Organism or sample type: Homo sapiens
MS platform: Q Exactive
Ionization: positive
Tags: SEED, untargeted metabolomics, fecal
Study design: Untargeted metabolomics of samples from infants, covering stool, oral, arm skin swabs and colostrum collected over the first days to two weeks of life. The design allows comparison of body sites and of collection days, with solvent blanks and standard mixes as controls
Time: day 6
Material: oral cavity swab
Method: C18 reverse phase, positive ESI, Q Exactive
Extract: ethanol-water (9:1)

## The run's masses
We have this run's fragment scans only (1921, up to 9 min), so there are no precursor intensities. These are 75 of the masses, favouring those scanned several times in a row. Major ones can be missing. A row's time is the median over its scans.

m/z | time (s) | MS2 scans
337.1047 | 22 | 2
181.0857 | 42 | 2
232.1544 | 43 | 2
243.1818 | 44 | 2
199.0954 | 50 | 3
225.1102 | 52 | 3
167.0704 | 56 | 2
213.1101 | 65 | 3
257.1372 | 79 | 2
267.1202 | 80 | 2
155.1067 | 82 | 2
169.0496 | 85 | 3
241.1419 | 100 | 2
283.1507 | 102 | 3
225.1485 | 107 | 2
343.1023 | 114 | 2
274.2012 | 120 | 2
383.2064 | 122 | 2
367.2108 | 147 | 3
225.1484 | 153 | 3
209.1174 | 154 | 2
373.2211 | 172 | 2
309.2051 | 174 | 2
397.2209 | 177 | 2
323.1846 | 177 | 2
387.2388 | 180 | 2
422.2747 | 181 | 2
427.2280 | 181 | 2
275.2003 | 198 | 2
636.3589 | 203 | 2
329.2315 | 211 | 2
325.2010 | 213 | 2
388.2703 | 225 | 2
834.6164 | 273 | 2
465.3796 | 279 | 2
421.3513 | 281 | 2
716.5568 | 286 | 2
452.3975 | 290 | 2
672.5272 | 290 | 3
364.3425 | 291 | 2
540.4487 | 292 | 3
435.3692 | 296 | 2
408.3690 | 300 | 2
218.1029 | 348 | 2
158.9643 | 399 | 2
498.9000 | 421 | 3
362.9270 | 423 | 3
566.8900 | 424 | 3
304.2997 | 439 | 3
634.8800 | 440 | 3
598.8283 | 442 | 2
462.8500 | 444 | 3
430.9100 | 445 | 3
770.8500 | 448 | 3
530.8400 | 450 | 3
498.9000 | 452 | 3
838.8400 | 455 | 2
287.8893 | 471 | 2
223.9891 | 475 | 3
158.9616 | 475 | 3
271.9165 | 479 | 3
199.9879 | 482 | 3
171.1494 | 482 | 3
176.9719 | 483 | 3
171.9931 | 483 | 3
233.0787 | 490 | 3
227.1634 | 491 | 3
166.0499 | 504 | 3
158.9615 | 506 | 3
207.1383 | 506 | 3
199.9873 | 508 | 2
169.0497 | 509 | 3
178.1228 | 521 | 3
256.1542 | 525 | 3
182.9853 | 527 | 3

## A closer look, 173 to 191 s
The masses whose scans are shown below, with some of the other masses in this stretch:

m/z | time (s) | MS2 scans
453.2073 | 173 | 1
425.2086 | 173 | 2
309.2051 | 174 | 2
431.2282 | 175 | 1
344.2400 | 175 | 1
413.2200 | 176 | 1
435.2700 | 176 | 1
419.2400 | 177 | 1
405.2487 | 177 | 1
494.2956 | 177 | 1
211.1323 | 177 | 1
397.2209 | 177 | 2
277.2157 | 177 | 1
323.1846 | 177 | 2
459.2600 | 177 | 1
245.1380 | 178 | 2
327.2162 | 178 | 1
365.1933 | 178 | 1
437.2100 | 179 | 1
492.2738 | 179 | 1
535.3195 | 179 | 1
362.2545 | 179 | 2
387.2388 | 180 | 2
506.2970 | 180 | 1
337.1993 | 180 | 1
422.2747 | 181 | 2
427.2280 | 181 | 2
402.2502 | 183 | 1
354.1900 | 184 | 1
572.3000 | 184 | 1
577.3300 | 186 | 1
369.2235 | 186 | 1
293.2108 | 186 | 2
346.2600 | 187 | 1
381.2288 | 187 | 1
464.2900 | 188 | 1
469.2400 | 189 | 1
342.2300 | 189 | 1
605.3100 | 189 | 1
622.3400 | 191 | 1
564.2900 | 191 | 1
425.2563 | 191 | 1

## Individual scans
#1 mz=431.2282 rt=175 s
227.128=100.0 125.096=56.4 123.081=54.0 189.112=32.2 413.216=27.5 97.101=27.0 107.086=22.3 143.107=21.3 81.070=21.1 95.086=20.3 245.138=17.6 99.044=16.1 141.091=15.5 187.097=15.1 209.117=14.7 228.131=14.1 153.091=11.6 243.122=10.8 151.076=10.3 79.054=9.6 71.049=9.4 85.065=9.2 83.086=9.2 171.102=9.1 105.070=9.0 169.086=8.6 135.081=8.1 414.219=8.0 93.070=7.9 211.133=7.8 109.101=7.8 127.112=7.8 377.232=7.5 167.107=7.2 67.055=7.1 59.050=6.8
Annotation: Best ion formula, uncertain: C21H35O9+.
Peak assignments:
  413.216: C21H33O8+ loss of H2O
  245.138: C12H21O5+
  243.122: C12H19O5+
  227.128: C12H19O4+
  211.133: C12H19O3+
  209.117: C12H17O3+
  189.112: C9H17O4+
  187.097: C9H15O4+
  171.102: C9H15O3+
  169.086: C9H13O3+
  167.107: C10H15O2+
  153.091: C9H13O2+
  151.076: C9H11O2+
  143.107: C8H15O2+
  141.091: C8H13O2+
  135.081: C9H11O+
  127.112: C8H15O+
  125.096: C8H13O+
  109.101: C8H13+
  107.086: C8H11+
  105.070: C8H9+
  99.044: C5H7O2+
  97.101: C7H13+
  95.086: C7H11+
  93.070: C7H9+
  85.065: C5H9O+
  83.086: C6H11+
  81.070: C6H9+
  79.054: C6H7+
  71.049: C4H7O+
  67.055: C5H7+
  59.050: C3H7O+

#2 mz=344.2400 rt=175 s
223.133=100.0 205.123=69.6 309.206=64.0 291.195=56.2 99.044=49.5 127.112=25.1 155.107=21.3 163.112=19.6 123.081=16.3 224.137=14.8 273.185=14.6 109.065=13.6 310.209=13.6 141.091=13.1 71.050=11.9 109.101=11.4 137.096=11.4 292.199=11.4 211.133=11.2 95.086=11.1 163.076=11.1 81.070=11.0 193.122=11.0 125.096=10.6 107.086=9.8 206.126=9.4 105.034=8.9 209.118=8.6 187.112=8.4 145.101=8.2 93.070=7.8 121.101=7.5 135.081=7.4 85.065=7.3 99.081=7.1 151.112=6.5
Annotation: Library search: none. Formula: undetermined. Small ions: 145.101 C11H13+, 141.091 C8H13O2+, 137.096 C9H13O+, 135.081 C9H11O+, 127.112 C8H15O+, 125.096 C8H13O+, 121.101 C9H13+, 109.101 C8H13+, 109.065 C7H9O+, 107.086 C8H11+, 99.081 C6H11O+, 99.044 C5H7O2+, 95.086 C7H11+, 93.070 C7H9+, 85.065 C5H9O+, 81.070 C6H9+, 71.050 C4H7O+.

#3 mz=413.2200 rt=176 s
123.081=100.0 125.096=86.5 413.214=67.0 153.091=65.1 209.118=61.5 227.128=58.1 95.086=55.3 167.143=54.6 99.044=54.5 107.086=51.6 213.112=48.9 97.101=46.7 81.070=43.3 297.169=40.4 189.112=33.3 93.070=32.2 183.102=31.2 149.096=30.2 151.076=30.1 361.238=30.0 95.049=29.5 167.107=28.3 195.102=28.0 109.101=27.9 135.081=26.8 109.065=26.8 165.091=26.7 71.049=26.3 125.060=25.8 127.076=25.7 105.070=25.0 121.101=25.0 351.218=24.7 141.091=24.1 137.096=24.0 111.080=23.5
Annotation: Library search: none. Tentative formulas, best first: C18H37O8S+ 0.08. Small ions: 167.143 C11H19O+, 149.096 C10H13O+, 141.091 C8H13O2+, 137.096 C9H13O+, 135.081 C9H11O+, 127.076 C7H11O2+, 125.096 C8H13O+, 121.101 C9H13+, 111.080 C7H11O+, 109.101 C8H13+, 109.065 C7H9O+, 107.086 C8H11+, 105.070 C8H9+, 99.044 C5H7O2+, 97.101 C7H13+, 95.086 C7H11+, 95.049 C6H7O+, 93.070 C7H9+, 81.070 C6H9+, 71.049 C4H7O+.

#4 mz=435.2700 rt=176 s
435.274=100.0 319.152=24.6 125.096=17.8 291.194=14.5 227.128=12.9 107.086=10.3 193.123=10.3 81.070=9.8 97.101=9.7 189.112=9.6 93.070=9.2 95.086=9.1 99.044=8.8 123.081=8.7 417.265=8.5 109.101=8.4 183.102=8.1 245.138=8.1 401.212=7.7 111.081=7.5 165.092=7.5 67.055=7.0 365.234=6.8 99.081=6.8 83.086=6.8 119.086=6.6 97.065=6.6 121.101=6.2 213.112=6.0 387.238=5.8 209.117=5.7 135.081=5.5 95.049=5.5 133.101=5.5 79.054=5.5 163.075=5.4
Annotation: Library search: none. Formula: undetermined. Small ions: 165.092 C10H13O2+, 135.081 C9H11O+, 133.101 C10H13+, 125.096 C8H13O+, 121.101 C9H13+, 119.086 C9H11+, 111.081 C7H11O+, 109.101 C8H13+, 107.086 C8H11+, 99.081 C6H11O+, 99.044 C5H7O2+, 97.101 C7H13+, 97.065 C6H9O+, 95.086 C7H11+, 95.049 C6H7O+, 93.070 C7H9+, 83.086 C6H11+, 81.070 C6H9+, 79.054 C6H7+, 67.055 C5H7+.

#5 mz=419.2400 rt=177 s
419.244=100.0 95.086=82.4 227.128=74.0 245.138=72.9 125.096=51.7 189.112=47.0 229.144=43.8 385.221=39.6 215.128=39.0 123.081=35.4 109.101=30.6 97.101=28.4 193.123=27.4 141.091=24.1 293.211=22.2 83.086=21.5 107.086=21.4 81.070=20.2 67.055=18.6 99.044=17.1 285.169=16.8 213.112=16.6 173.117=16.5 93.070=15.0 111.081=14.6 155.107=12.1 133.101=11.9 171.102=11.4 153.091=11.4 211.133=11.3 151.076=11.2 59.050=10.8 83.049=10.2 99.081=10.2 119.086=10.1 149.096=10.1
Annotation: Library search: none. Tentative formulas, best first: C19H35N2O8+ 0.19. Small ions: 173.117 C9H17O3+, 171.102 C9H15O3+, 155.107 C9H15O2+, 149.096 C10H13O+, 141.091 C8H13O2+, 133.101 C10H13+, 125.096 C8H13O+, 119.086 C9H11+, 111.081 C7H11O+, 109.101 C8H13+, 107.086 C8H11+, 99.081 C6H11O+, 99.044 C5H7O2+, 97.101 C7H13+, 95.086 C7H11+, 93.070 C7H9+, 83.086 C6H11+, 83.049 C5H7O+, 81.070 C6H9+, 67.055 C5H7+, 59.050 C3H7O+.

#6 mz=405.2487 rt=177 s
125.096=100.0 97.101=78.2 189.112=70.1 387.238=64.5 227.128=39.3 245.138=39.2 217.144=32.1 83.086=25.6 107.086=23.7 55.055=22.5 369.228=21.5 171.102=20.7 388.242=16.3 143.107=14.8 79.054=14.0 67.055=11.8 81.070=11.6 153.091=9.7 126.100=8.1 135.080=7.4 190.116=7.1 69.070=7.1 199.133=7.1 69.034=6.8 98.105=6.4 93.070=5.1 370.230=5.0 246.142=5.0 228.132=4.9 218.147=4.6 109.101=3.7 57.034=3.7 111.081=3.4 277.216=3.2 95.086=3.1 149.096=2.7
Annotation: Best ion formula, uncertain: C20H37O8+.
Peak assignments:
  387.238: C20H35O7+ loss of H2O
  369.228: C20H33O6+ loss of 2 H2O
  245.138: C12H21O5+
  227.128: C12H19O4+
  217.144: C11H21O4+
  199.133: C11H19O3+
  189.112: C9H17O4+
  171.102: C9H15O3+
  153.091: C9H13O2+
  143.107: C8H15O2+
  135.080: C9H11O+
  125.096: C8H13O+
  107.086: C8H11+
  97.101: C7H13+
  93.070: C7H9+
  83.086: C6H11+
  81.070: C6H9+
  79.054: C6H7+
  69.070: C5H9+
  69.034: C4H5O+
  67.055: C5H7+
  55.055: C4H7+

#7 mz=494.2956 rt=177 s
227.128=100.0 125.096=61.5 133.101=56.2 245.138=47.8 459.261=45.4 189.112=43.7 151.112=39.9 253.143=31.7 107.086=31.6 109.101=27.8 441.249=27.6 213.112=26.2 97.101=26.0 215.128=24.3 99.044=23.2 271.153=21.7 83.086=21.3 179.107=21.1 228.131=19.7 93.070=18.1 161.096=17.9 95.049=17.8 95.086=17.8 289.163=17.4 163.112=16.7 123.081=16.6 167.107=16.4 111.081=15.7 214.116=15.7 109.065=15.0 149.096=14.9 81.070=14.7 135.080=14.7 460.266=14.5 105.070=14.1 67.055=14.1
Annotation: Best ion formula, uncertain: C23H44NO10+.
Peak assignments:
  459.261: C23H39O9+ loss of H2O + NH3
  441.249: C23H37O8+ loss of 2 H2O + NH3
  271.153: C14H23O5+
  253.143: C14H21O4+
  245.138: C12H21O5+
  227.128: C12H19O4+
  215.128: C11H19O4+
  213.112: C11H17O4+
  189.112: C9H17O4+
  179.107: C11H15O2+
  167.107: C10H15O2+
  163.112: C11H15O+
  161.096: C11H13O+
  151.112: C10H15O+
  149.096: C10H13O+
  135.080: C9H11O+
  133.101: C10H13+
  125.096: C8H13O+
  111.081: C7H11O+
  109.101: C8H13+
  109.065: C7H9O+
  107.086: C8H11+
  105.070: C8H9+
  99.044: C5H7O2+
  97.101: C7H13+
  95.086: C7H11+
  95.049: C6H7O+
  93.070: C7H9+
  83.086: C6H11+
  81.070: C6H9+
  67.055: C5H7+

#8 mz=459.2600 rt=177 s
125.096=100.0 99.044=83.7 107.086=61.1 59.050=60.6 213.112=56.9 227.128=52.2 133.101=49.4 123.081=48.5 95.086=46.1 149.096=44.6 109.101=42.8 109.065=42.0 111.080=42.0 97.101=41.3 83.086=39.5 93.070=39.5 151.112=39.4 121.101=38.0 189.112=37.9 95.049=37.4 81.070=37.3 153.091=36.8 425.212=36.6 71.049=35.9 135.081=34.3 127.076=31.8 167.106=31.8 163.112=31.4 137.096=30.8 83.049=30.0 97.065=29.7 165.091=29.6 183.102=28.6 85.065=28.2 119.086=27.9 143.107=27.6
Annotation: Best ion formula, uncertain: C23H39O9+. A better scan would help confirm this.
Peak assignments:
  227.128: C12H19O4+
  213.112: C11H17O4+
  189.112: C9H17O4+
  183.102: C10H15O3+
  167.106: C10H15O2+
  165.091: C10H13O2+
  163.112: C11H15O+
  153.091: C9H13O2+
  151.112: C10H15O+
  149.096: C10H13O+
  143.107: C8H15O2+
  137.096: C9H13O+
  135.081: C9H11O+
  133.101: C10H13+
  127.076: C7H11O2+
  125.096: C8H13O+
  121.101: C9H13+
  119.086: C9H11+
  111.080: C7H11O+
  109.101: C8H13+
  109.065: C7H9O+
  107.086: C8H11+
  99.044: C5H7O2+
  97.101: C7H13+
  97.065: C6H9O+
  95.086: C7H11+
  95.049: C6H7O+
  93.070: C7H9+
  85.065: C5H9O+
  83.086: C6H11+
  83.049: C5H7O+
  81.070: C6H9+
  71.049: C4H7O+
  59.050: C3H7O+

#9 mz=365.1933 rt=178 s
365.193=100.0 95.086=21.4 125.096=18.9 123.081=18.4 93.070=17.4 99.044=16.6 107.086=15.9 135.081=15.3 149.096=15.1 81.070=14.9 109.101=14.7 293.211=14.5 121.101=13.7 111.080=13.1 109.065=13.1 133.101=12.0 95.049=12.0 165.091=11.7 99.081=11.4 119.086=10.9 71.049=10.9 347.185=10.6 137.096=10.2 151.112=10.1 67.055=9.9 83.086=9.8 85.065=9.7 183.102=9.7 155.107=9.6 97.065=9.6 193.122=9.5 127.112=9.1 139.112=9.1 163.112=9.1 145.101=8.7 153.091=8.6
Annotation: Ion C18H30NaO6+, likely [M+Na]+ of C18H30O6; structure open. A better scan would help confirm this.
Peak assignments:
  365.193: C18H30NaO6+ precursor
  347.185: C18H28NaO5+ loss of H2O
  193.122: C12H17O2+
  183.102: C10H15O3+
  165.091: C10H13O2+
  163.112: C11H15O+
  155.107: C9H15O2+
  153.091: C9H13O2+
  151.112: C10H15O+
  149.096: C10H13O+
  145.101: C11H13+
  139.112: C9H15O+
  137.096: C9H13O+
  135.081: C9H11O+
  133.101: C10H13+
  127.112: C8H15O+
  125.096: C8H13O+
  121.101: C9H13+
  119.086: C9H11+
  111.080: C7H11O+
  109.101: C8H13+
  109.065: C7H9O+
  107.086: C8H11+
  99.081: C6H11O+
  99.044: C5H7O2+
  97.065: C6H9O+
  95.086: C7H11+
  95.049: C6H7O+
  93.070: C7H9+
  85.065: C5H9O+
  83.086: C6H11+
  81.070: C6H9+
  71.049: C4H7O+
  67.055: C5H7+

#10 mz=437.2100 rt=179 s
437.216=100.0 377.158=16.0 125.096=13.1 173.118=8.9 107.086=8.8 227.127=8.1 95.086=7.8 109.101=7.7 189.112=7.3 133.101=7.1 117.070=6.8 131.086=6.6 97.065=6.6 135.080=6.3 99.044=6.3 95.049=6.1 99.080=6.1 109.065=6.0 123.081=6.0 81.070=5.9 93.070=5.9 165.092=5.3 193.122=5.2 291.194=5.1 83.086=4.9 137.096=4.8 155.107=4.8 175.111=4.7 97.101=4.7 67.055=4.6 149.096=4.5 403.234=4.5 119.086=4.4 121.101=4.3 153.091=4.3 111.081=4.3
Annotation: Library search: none. Formula: undetermined. Small ions: 173.118 C9H17O3+, 155.107 C9H15O2+, 149.096 C10H13O+, 137.096 C9H13O+, 135.080 C9H11O+, 133.101 C10H13+, 131.086 C10H11+, 125.096 C8H13O+, 121.101 C9H13+, 119.086 C9H11+, 117.070 C9H9+, 111.081 C7H11O+, 109.101 C8H13+, 109.065 C7H9O+, 107.086 C8H11+, 99.080 C6H11O+, 99.044 C5H7O2+, 97.101 C7H13+, 97.065 C6H9O+, 95.086 C7H11+, 95.049 C6H7O+, 93.070 C7H9+, 83.086 C6H11+, 81.070 C6H9+, 67.055 C5H7+.

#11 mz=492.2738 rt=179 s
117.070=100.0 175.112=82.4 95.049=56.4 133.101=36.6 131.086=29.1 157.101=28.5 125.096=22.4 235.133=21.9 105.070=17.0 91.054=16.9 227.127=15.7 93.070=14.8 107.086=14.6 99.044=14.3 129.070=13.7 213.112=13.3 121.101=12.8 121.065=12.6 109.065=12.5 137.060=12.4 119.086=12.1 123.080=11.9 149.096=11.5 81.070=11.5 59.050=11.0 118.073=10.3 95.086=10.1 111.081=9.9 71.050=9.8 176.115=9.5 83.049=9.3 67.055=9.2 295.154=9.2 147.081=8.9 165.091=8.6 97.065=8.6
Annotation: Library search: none. Tentative formulas, best first: C30H38NO5+ 0.69. Assuming C30H38NO5+: fragment formulas: 295.154 C16H23O5+, 235.133 C14H19O3+, 227.127 C12H19O4+, 213.112 C11H17O4+, 175.112 C12H15O+, 165.091 C10H13O2+, 157.101 C12H13+, 149.096 C10H13O+, 147.081 C10H11O+, 137.060 C8H9O2+, 133.101 C10H13+, 131.086 C10H11+, 129.070 C10H9+, 125.096 C8H13O+, 121.101 C9H13+, 121.065 C8H9O+, 119.086 C9H11+, 117.070 C9H9+, 111.081 C7H11O+, 109.065 C7H9O+, 107.086 C8H11+, 105.070 C8H9+, 99.044 C5H7O2+, 97.065 C6H9O+, 95.086 C7H11+, 95.049 C6H7O+, 93.070 C7H9+, 91.054 C7H7+, 83.049 C5H7O+, 81.070 C6H9+, 71.050 C4H7O+, 67.055 C5H7+, 59.050 C3H7O+.

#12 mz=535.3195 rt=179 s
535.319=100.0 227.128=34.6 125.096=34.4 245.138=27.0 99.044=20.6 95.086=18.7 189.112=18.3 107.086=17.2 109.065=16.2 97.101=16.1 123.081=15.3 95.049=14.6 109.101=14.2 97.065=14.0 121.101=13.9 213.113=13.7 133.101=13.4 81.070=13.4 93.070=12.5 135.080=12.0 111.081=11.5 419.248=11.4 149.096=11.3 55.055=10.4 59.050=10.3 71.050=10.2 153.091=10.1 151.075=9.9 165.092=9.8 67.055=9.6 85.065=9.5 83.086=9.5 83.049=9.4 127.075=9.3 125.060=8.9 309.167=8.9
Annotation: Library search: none. Tentative formulas, best first: C30H48O6P+ 0.55. Top candidate: [M+H]+ of C30H47O6P. Assuming C30H48O6P+: assigned ions: 165.092 C10H13O2+, 153.091 C9H13O2+, 151.075 C9H11O2+, 149.096 C10H13O+, 135.080 C9H11O+, 133.101 C10H13+, 127.075 C7H11O2+, 125.096 C8H13O+, 125.060 C7H9O2+, 121.101 C9H13+, 111.081 C7H11O+, 109.101 C8H13+, 109.065 C7H9O+, 107.086 C8H11+, 99.044 C5H7O2+, 97.101 C7H13+, 97.065 C6H9O+, 95.086 C7H11+, 95.049 C6H7O+, 93.070 C7H9+, 85.065 C5H9O+, 83.086 C6H11+, 83.049 C5H7O+, 81.070 C6H9+, 71.050 C4H7O+, 67.055 C5H7+, 59.050 C3H7O+, 55.055 C4H7+.

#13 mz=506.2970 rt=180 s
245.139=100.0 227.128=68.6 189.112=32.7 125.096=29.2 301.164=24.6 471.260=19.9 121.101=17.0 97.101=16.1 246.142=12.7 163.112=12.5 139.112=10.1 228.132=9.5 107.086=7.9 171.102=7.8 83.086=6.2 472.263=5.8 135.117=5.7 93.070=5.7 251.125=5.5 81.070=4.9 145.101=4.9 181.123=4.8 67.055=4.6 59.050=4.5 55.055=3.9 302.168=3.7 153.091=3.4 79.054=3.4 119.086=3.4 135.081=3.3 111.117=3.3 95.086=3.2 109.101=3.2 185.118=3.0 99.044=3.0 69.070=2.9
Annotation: Best ion formula, uncertain: C24H44NO10+.
Peak assignments:
  471.260: C24H39O9+ loss of H2O + NH3
  301.164: C15H25O6+
  245.139: C12H21O5+
  227.128: C12H19O4+
  189.112: C9H17O4+
  181.123: C11H17O2+
  171.102: C9H15O3+
  163.112: C11H15O+
  145.101: C11H13+
  139.112: C9H15O+
  135.117: C10H15+
  125.096: C8H13O+
  121.101: C9H13+
  107.086: C8H11+
  97.101: C7H13+
  93.070: C7H9+
  83.086: C6H11+
  81.070: C6H9+
  67.055: C5H7+
  59.050: C3H7O+

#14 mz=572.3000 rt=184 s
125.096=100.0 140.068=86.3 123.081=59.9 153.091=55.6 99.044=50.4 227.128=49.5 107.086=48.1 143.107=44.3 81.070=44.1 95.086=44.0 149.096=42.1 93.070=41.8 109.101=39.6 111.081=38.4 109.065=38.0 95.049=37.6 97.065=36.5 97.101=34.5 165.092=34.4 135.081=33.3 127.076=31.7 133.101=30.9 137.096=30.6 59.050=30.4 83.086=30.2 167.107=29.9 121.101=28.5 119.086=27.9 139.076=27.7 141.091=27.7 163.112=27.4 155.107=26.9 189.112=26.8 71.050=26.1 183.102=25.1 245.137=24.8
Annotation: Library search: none. Formula: undetermined. Small ions: 155.107 C9H15O2+, 149.096 C10H13O+, 143.107 C8H15O2+, 141.091 C8H13O2+, 137.096 C9H13O+, 135.081 C9H11O+, 133.101 C10H13+, 127.076 C7H11O2+, 125.096 C8H13O+, 121.101 C9H13+, 119.086 C9H11+, 111.081 C7H11O+, 109.101 C8H13+, 109.065 C7H9O+, 107.086 C8H11+, 99.044 C5H7O2+, 97.101 C7H13+, 97.065 C6H9O+, 95.086 C7H11+, 95.049 C6H7O+, 93.070 C7H9+, 83.086 C6H11+, 81.070 C6H9+, 71.050 C4H7O+, 59.050 C3H7O+.

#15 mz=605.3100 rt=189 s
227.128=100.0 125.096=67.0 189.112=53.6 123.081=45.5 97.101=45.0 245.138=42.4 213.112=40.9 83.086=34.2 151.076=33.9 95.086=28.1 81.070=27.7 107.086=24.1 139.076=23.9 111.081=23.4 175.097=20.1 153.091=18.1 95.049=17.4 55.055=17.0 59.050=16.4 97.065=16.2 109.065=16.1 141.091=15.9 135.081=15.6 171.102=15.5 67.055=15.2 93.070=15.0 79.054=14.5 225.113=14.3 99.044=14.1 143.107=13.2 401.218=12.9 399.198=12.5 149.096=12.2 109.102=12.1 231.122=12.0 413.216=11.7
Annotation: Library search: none. Tentative formulas, best first: C36H45O8+ 0.56. Top candidate: [M+H]+ of C36H44O8. Assuming C36H45O8+: assigned product ions: 413.216 C21H33O8+, 401.218 C20H33O8+, 399.198 C27H27O3+, 245.138 C12H21O5+, 231.122 C11H19O5+, 227.128 C12H19O4+, 225.113 C12H17O4+, 213.112 C11H17O4+, 189.112 C9H17O4+, 175.097 C8H15O4+, 171.102 C9H15O3+, 153.091 C9H13O2+, 151.076 C9H11O2+, 149.096 C10H13O+, 143.107 C8H15O2+, 141.091 C8H13O2+, 139.076 C8H11O2+, 135.081 C9H11O+, 125.096 C8H13O+, 111.081 C7H11O+, 109.102 C8H13+, 109.065 C7H9O+, 107.086 C8H11+, 99.044 C5H7O2+, 97.101 C7H13+, 97.065 C6H9O+, 95.086 C7H11+, 95.049 C6H7O+, 93.070 C7H9+, 83.086 C6H11+, 81.070 C6H9+, 79.054 C6H7+, 67.055 C5H7+, 59.050 C3H7O+, 55.055 C4H7+.

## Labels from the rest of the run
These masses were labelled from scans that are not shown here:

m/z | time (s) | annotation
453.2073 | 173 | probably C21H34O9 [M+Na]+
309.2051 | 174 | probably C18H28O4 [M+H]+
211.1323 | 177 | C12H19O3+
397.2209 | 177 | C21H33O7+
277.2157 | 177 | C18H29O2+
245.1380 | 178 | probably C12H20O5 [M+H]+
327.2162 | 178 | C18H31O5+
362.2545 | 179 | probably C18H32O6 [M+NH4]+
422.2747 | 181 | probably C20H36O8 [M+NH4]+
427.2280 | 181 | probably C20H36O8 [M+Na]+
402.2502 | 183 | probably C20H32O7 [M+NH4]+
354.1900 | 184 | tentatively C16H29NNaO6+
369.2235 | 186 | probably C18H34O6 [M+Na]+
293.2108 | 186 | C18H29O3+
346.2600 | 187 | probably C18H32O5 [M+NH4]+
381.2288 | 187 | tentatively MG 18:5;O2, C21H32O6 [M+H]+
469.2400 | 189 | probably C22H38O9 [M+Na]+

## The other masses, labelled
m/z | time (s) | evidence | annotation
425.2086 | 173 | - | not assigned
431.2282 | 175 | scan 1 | tentatively C21H35O9+
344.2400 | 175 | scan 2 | not assigned
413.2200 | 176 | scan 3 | not assigned
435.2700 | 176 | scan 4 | not assigned
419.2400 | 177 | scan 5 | not assigned
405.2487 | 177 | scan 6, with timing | probably [M+H]+ of the molecule that gives 422.2747 (C20H36O8)
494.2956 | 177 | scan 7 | tentatively C23H44NO10+
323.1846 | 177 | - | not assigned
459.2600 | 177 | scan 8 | tentatively C23H39O9+
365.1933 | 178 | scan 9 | probably C18H30O6 [M+Na]+
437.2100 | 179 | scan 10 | not assigned
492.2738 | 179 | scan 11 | not assigned
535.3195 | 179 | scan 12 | not assigned
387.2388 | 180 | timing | probably [M+H-H2O]+ of the molecule that gives 422.2747 (C20H36O8)
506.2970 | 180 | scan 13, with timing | probably [2M+NH4]+ of the molecule that gives 245.1380 (C12H20O5)
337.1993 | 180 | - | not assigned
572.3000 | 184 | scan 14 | not assigned
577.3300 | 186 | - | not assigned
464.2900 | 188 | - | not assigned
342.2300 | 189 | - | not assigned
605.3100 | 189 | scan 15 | not assigned
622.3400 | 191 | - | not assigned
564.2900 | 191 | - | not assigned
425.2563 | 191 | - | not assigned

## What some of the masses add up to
- At 178 s, 2 masses probably come from one molecule, C12H20O5: 245.1380 [M+H]+ and 506.2970 [2M+NH4]+.
- At 181 s, 3 masses probably come from one molecule, C20H36O8: 422.2747 [M+NH4]+, 405.2487 [M+H]+ and 387.2388 [M+H-H2O]+.